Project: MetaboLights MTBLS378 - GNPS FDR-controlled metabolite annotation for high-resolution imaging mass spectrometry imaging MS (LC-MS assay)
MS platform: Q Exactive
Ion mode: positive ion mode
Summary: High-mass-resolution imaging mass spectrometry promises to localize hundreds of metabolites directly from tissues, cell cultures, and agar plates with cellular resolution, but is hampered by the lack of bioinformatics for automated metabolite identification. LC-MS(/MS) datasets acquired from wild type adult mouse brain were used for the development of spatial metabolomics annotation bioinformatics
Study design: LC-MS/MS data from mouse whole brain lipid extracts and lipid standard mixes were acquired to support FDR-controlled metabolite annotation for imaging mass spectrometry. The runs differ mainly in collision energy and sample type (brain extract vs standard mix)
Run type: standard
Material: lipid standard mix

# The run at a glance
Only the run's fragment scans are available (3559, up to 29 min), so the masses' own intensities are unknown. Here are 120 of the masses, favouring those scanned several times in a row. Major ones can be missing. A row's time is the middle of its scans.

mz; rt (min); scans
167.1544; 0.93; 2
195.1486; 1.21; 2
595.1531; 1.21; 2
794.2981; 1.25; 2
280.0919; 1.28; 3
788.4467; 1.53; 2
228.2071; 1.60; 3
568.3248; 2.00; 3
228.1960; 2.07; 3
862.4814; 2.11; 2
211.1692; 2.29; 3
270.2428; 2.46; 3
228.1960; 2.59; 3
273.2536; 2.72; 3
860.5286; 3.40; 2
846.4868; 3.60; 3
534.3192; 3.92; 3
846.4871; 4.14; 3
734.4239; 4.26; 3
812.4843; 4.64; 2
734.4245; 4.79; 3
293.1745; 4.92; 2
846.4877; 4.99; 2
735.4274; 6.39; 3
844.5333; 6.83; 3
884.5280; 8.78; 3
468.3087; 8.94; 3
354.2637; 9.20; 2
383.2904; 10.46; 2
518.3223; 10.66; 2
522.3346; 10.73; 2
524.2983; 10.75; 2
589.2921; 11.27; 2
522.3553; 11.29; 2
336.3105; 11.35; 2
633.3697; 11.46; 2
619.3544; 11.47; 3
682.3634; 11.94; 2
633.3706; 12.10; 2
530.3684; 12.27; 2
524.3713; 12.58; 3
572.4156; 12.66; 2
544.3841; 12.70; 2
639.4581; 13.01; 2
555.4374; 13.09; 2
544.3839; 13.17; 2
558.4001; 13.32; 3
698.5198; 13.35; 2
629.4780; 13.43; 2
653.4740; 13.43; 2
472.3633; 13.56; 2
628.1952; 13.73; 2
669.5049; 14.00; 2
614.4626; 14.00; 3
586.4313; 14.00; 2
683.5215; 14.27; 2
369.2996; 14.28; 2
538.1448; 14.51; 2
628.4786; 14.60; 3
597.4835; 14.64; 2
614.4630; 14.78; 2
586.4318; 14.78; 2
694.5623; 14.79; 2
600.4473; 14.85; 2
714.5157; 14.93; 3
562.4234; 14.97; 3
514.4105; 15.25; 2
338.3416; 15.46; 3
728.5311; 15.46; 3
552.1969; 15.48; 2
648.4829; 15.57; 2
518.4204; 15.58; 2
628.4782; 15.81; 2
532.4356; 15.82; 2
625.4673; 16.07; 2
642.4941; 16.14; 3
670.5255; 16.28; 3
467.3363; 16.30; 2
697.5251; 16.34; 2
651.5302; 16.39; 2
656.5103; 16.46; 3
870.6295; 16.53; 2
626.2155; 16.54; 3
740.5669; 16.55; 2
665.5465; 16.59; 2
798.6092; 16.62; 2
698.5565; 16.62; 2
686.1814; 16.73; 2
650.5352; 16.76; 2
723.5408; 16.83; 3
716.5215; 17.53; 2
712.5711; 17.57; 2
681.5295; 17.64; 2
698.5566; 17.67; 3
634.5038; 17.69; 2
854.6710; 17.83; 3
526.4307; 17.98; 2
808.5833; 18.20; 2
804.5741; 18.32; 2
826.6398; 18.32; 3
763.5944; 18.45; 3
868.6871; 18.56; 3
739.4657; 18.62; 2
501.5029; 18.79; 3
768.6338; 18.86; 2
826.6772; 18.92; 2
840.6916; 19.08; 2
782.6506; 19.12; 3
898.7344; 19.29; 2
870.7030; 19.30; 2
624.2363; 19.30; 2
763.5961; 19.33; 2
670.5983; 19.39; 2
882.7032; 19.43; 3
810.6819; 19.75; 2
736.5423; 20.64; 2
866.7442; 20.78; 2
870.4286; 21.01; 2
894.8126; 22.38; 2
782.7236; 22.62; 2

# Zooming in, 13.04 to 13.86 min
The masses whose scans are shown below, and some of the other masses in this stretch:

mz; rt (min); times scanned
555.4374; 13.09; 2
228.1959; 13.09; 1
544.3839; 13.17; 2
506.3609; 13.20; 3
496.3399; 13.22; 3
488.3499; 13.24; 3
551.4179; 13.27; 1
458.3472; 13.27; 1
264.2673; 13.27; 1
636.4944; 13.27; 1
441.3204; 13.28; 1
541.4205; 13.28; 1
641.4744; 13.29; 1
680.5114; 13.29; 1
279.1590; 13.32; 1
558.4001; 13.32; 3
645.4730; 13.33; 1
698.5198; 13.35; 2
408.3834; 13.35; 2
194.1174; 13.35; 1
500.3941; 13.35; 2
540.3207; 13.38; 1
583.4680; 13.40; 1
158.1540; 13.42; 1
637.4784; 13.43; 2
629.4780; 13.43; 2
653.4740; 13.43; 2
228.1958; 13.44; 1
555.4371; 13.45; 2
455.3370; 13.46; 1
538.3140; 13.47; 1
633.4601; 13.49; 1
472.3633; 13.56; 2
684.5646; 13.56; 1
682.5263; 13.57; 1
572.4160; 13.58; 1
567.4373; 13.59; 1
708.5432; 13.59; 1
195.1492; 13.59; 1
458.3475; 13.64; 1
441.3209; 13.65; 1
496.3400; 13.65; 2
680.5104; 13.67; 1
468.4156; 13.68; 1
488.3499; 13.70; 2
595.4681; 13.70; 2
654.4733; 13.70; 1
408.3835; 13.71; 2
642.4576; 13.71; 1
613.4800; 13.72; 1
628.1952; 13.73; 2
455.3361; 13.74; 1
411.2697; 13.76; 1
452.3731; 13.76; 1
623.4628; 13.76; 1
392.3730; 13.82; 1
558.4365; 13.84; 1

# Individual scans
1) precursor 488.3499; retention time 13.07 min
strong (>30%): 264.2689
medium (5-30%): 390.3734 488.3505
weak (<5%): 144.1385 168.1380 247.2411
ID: Tentative composition C26H51NO5P+. Class: Sphingolipids.
Peaks:
264.2689: C18H34N+
390.3734: C26H48NO+ loss of H3PO4
488.3505: C26H51NO5P+ precursor

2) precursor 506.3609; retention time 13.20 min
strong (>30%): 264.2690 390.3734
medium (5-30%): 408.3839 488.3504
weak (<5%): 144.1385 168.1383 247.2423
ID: Probably CerP 26:1;O2, C26H52NO6P, as [M+H]+.
Peaks:
264.2690: C18H34N+
408.3839: C26H50NO2+ loss of H3PO4
488.3504: C26H51NO5P+ loss of H2O

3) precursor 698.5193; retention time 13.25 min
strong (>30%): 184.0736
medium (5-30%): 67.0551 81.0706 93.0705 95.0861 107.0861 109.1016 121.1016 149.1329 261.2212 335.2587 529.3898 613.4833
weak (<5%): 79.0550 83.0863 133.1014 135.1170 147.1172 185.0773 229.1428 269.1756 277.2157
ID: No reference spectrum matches. No confident formula. By mass alone: 149.1329 C11H17+, 121.1016 C9H13+, 109.1016 C8H13+, 107.0861 C8H11+, 95.0861 C7H11+, 93.0705 C7H9+, 81.0706 C6H9+.

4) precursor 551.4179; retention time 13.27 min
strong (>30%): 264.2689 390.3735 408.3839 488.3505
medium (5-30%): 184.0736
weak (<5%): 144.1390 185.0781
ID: Tentative composition C28H60N2O6P+.
Ranked candidates for C28H56NO6P [M+NH4]+:
CCCCCCCCCCCCCC=CC(O)C(COP(=O)(O)OCC)NC(=O)CCCCCCC (in silico), p=0.09
other, p=0.91
Peaks:
264.2689: C18H34N+
390.3735: C26H48NO+
408.3839: C26H50NO2+
488.3505: C26H51NO5P+

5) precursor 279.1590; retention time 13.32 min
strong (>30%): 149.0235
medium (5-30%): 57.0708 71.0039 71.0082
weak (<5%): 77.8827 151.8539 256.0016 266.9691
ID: Likely formula C16H22O4 ([M+H]+, ion C16H23O4+). Class: Benzene and substituted derivatives.
Peaks:
57.0708: C4H9+
149.0235: C8H5O3+

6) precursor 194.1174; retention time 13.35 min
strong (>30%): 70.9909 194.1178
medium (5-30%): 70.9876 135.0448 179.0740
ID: Tentative composition C11H16NO2+.

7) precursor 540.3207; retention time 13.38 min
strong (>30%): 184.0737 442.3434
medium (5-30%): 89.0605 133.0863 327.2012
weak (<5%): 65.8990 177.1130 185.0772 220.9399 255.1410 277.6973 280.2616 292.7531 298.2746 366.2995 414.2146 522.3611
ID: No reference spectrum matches. No confident formula. Neutral losses: H3PO4 to 442.3434. By mass alone: 133.0863 C6H13O3+, 89.0605 C4H9O2+.

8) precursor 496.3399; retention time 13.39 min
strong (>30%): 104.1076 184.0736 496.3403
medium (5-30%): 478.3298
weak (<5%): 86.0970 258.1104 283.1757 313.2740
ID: LPC 16:0, C24H50NO7P, [M+H]+; lysophosphatidylcholine by its class-specific fragments. The spectrum gives chain length, not branching or attachment site.
Peaks:
104.1076: C5H14NO+
478.3298: C24H49NO6P+ loss of H2O
496.3403: C24H51NO7P+ precursor

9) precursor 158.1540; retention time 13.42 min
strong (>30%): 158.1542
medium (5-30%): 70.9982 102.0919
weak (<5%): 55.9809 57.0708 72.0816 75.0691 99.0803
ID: Likely formula C9H19NO ([M+H]+, ion C9H20NO+).
Peaks:
57.0708: C4H9+
72.0816: C4H10N+ loss of C5H10O
99.0803: C6H11O+ loss of C3H9N
102.0919: C5H12NO+ loss of C4H8
158.1542: C9H20NO+ precursor

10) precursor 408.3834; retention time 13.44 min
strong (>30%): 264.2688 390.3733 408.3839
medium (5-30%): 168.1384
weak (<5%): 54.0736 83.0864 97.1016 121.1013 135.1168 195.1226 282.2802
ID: Ion formula C26H50NO2+; adduct and structure open. Class: Sphingolipids.
Peaks:
168.1384: C10H18NO+
264.2688: C18H34N+
390.3733: C26H48NO+ loss of H2O
408.3839: C26H50NO2+ precursor

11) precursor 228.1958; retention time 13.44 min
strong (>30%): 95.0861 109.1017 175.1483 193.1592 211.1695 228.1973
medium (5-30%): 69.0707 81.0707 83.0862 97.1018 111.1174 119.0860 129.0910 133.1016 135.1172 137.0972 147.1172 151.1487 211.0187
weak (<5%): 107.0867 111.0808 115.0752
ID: Ion formula C13H26NO2+; adduct and structure open.
Peaks:
69.0707: C5H9+
81.0707: C6H9+
83.0862: C6H11+
95.0861: C7H11+
97.1018: C7H13+
107.0867: C8H11+
109.1017: C8H13+
111.0808: C7H11O+
111.1174: C8H15+
115.0752: C6H11O2+
119.0860: C9H11+
129.0910: C7H13O2+ loss of C6H13N
133.1016: C10H13+
135.1172: C10H15+
147.1172: C11H15+
151.1487: C11H19+ loss of C2H7NO2
175.1483: C13H19+ loss of 2 H2O + NH3
193.1592: C13H21O+ loss of H2O + NH3
211.1695: C13H23O2+ loss of NH3
228.1973: C13H26NO2+ precursor

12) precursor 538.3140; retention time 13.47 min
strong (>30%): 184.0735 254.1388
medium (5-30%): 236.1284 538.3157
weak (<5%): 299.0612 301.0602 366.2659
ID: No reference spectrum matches. Candidate ion formulas, none certain: C25H49NO9P+ 0.67. Top candidate: [M+H]+ of C25H48NO9P. If C25H49NO9P+: peaks explained: 254.1388 C13H20NO4+, 236.1284 C13H18NO3+.

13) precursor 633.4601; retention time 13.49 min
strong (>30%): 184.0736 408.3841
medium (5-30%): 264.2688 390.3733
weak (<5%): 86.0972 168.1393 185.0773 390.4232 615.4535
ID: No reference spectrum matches. Candidate ion formulas, none certain: C33H66N2O7P+ 0.17.

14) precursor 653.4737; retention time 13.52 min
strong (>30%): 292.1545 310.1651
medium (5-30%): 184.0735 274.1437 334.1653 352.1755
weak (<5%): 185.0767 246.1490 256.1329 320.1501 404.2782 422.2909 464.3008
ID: Tentative composition C36H65N2O8+.
Peaks:
274.1437: C16H20NO3+
292.1545: C16H22NO4+
310.1651: C16H24NO5+
334.1653: C18H24NO5+
352.1755: C18H26NO6+
422.2909: C24H40NO5+

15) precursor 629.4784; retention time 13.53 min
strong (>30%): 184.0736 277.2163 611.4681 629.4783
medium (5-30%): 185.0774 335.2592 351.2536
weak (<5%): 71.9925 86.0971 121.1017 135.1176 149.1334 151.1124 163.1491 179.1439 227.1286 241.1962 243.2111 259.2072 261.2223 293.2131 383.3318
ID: Level 4: C39H64O6 | [M+H]+.
Peaks:
135.1176: C10H15+
163.1491: C12H19+
179.1439: C12H19O+
243.2111: C18H27+
277.2163: C18H29O2+
335.2592: C21H35O3+
351.2536: C21H35O4+
383.3318: C27H43O+
611.4681: C39H63O5+ loss of H2O
629.4783: C39H65O6+ precursor

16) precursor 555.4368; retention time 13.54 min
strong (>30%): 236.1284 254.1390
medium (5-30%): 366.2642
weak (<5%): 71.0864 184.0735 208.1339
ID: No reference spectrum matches. Candidate ion formulas, none certain: C31H59N2O6+ 0.76. If C31H59N2O6+: peaks explained: 366.2642 C21H36NO4+, 254.1390 C13H20NO4+, 236.1284 C13H18NO3+.

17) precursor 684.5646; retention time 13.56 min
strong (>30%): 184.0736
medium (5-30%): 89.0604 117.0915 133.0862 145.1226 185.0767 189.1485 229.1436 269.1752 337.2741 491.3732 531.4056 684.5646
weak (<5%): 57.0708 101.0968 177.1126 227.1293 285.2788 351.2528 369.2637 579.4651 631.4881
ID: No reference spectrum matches. No confident formula. By mass alone: 145.1226 C8H17O2+, 133.0862 C6H13O3+, 117.0915 C6H13O2+, 89.0604 C4H9O2+.

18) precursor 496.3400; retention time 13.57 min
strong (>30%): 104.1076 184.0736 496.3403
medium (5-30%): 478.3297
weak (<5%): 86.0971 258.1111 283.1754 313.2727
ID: LPC 16:0, C24H50NO7P, [M+H]+; lysophosphatidylcholine by its class-specific fragments.
Peaks:
104.1076: C5H14NO+
478.3297: C24H49NO6P+ loss of H2O
496.3403: C24H51NO7P+ precursor

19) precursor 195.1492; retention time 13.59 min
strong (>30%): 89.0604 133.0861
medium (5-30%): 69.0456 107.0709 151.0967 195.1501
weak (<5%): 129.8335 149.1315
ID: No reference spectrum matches. No confident formula.

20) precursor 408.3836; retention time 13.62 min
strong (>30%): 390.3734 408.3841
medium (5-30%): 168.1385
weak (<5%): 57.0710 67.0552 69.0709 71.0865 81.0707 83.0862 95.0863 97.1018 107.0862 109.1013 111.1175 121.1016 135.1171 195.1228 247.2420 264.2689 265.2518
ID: Ion formula C26H50NO2+; adduct and structure open.
Peaks:
168.1385: C10H18NO+
264.2689: C18H34N+
390.3734: C26H48NO+ loss of H2O
408.3841: C26H50NO2+ precursor

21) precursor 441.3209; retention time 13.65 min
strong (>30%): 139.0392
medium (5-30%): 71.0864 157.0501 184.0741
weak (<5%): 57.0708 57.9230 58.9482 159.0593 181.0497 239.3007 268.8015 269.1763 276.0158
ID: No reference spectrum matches. No confident formula. By mass alone: 157.0501 C7H9O4+, 139.0392 C7H7O3+.

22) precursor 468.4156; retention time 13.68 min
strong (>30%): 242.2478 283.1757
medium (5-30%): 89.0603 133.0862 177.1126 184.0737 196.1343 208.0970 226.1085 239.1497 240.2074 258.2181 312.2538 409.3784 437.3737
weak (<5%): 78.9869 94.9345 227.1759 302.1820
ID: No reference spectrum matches. No confident formula. Neutral losses: CH5N to 437.3737. By mass alone: 133.0862 C6H13O3+, 89.0603 C4H9O2+.

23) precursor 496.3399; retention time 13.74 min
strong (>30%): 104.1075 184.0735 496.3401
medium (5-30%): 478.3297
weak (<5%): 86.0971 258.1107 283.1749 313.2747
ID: lysophosphatidylcholine; LPC 16:0; C24H50NO7P; [M+H]+. The spectrum gives chain length, not branching or attachment site.
Peaks:
104.1075: C5H14NO+
478.3297: C24H49NO6P+ loss of H2O
496.3401: C24H51NO7P+ precursor

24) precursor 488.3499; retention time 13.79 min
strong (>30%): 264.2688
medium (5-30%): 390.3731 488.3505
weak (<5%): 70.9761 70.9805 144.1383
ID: Probably CerP 26:1;O2, C26H52NO6P, as [M+H-H2O]+.
Peaks:
264.2688: C18H34N+
390.3731: C26H48NO+ loss of H3PO4
488.3505: C26H51NO5P+ precursor

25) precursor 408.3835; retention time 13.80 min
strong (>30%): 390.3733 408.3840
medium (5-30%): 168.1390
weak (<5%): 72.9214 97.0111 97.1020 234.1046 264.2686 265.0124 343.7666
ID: Ion formula C26H50NO2+; adduct and structure open.
Peaks:
168.1390: C10H18NO+
390.3733: C26H48NO+ loss of H2O
408.3840: C26H50NO2+ precursor

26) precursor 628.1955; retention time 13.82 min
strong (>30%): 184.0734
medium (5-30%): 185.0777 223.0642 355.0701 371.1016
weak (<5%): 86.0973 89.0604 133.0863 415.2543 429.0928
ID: Reads as siloxane background ion. This scan alone may not settle the call.

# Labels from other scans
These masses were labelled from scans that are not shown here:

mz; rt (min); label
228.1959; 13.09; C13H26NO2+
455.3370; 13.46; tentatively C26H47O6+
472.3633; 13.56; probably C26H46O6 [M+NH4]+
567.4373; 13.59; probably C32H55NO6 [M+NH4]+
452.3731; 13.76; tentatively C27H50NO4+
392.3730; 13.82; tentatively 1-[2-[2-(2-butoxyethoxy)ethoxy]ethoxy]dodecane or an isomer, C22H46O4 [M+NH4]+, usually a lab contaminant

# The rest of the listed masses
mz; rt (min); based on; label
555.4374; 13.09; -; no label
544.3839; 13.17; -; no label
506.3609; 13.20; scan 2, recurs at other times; likely CerP 26:1;O2, C26H52NO6P [M+H]+, often an added standard (perhaps background, or a peak's tail)
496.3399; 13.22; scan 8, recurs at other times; LPC 16:0, C24H50NO7P [M+H]+ (perhaps background, or a peak's tail)
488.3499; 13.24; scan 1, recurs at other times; tentatively C26H51NO5P+ (perhaps background, or a peak's tail)
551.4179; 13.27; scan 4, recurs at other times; tentatively C28H60N2O6P+ (perhaps background, or a peak's tail)
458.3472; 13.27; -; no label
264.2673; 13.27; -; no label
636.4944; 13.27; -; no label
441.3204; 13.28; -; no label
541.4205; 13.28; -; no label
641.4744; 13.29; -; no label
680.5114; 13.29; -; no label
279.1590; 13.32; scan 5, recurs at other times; probably C16H22O4 [M+H]+ (perhaps background, or a peak's tail)
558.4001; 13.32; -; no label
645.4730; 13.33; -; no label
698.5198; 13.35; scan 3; no label
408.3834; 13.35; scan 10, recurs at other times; C26H50NO2+ (perhaps background, or a peak's tail)
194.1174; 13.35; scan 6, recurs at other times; tentatively C11H16NO2+ (perhaps background, or a peak's tail)
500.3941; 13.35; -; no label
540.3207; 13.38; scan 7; no label
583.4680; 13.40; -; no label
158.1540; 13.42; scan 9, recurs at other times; probably C9H19NO [M+H]+ (perhaps background, or a peak's tail)
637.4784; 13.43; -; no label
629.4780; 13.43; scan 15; probably C39H64O6 [M+H]+
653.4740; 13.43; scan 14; tentatively C36H65N2O8+
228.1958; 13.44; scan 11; C13H26NO2+
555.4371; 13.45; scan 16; no label
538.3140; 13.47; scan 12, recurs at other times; no label (perhaps background, or a peak's tail)
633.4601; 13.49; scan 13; no label
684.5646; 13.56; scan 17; no label
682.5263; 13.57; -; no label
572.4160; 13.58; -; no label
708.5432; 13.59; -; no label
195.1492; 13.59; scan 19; no label
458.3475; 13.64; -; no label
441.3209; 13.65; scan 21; no label
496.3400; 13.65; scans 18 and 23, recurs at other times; LPC 16:0, C24H50NO7P [M+H]+ (perhaps background, or a peak's tail)
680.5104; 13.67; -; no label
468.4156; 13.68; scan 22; no label
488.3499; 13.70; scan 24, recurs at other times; likely CerP 26:1;O2, C26H52NO6P [M+H-H2O]+, often an added standard (perhaps background, or a peak's tail)
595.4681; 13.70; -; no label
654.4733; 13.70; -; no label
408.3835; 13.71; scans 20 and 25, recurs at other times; C26H50NO2+ (perhaps background, or a peak's tail)
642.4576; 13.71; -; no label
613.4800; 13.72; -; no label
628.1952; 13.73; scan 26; probably a siloxane background ion
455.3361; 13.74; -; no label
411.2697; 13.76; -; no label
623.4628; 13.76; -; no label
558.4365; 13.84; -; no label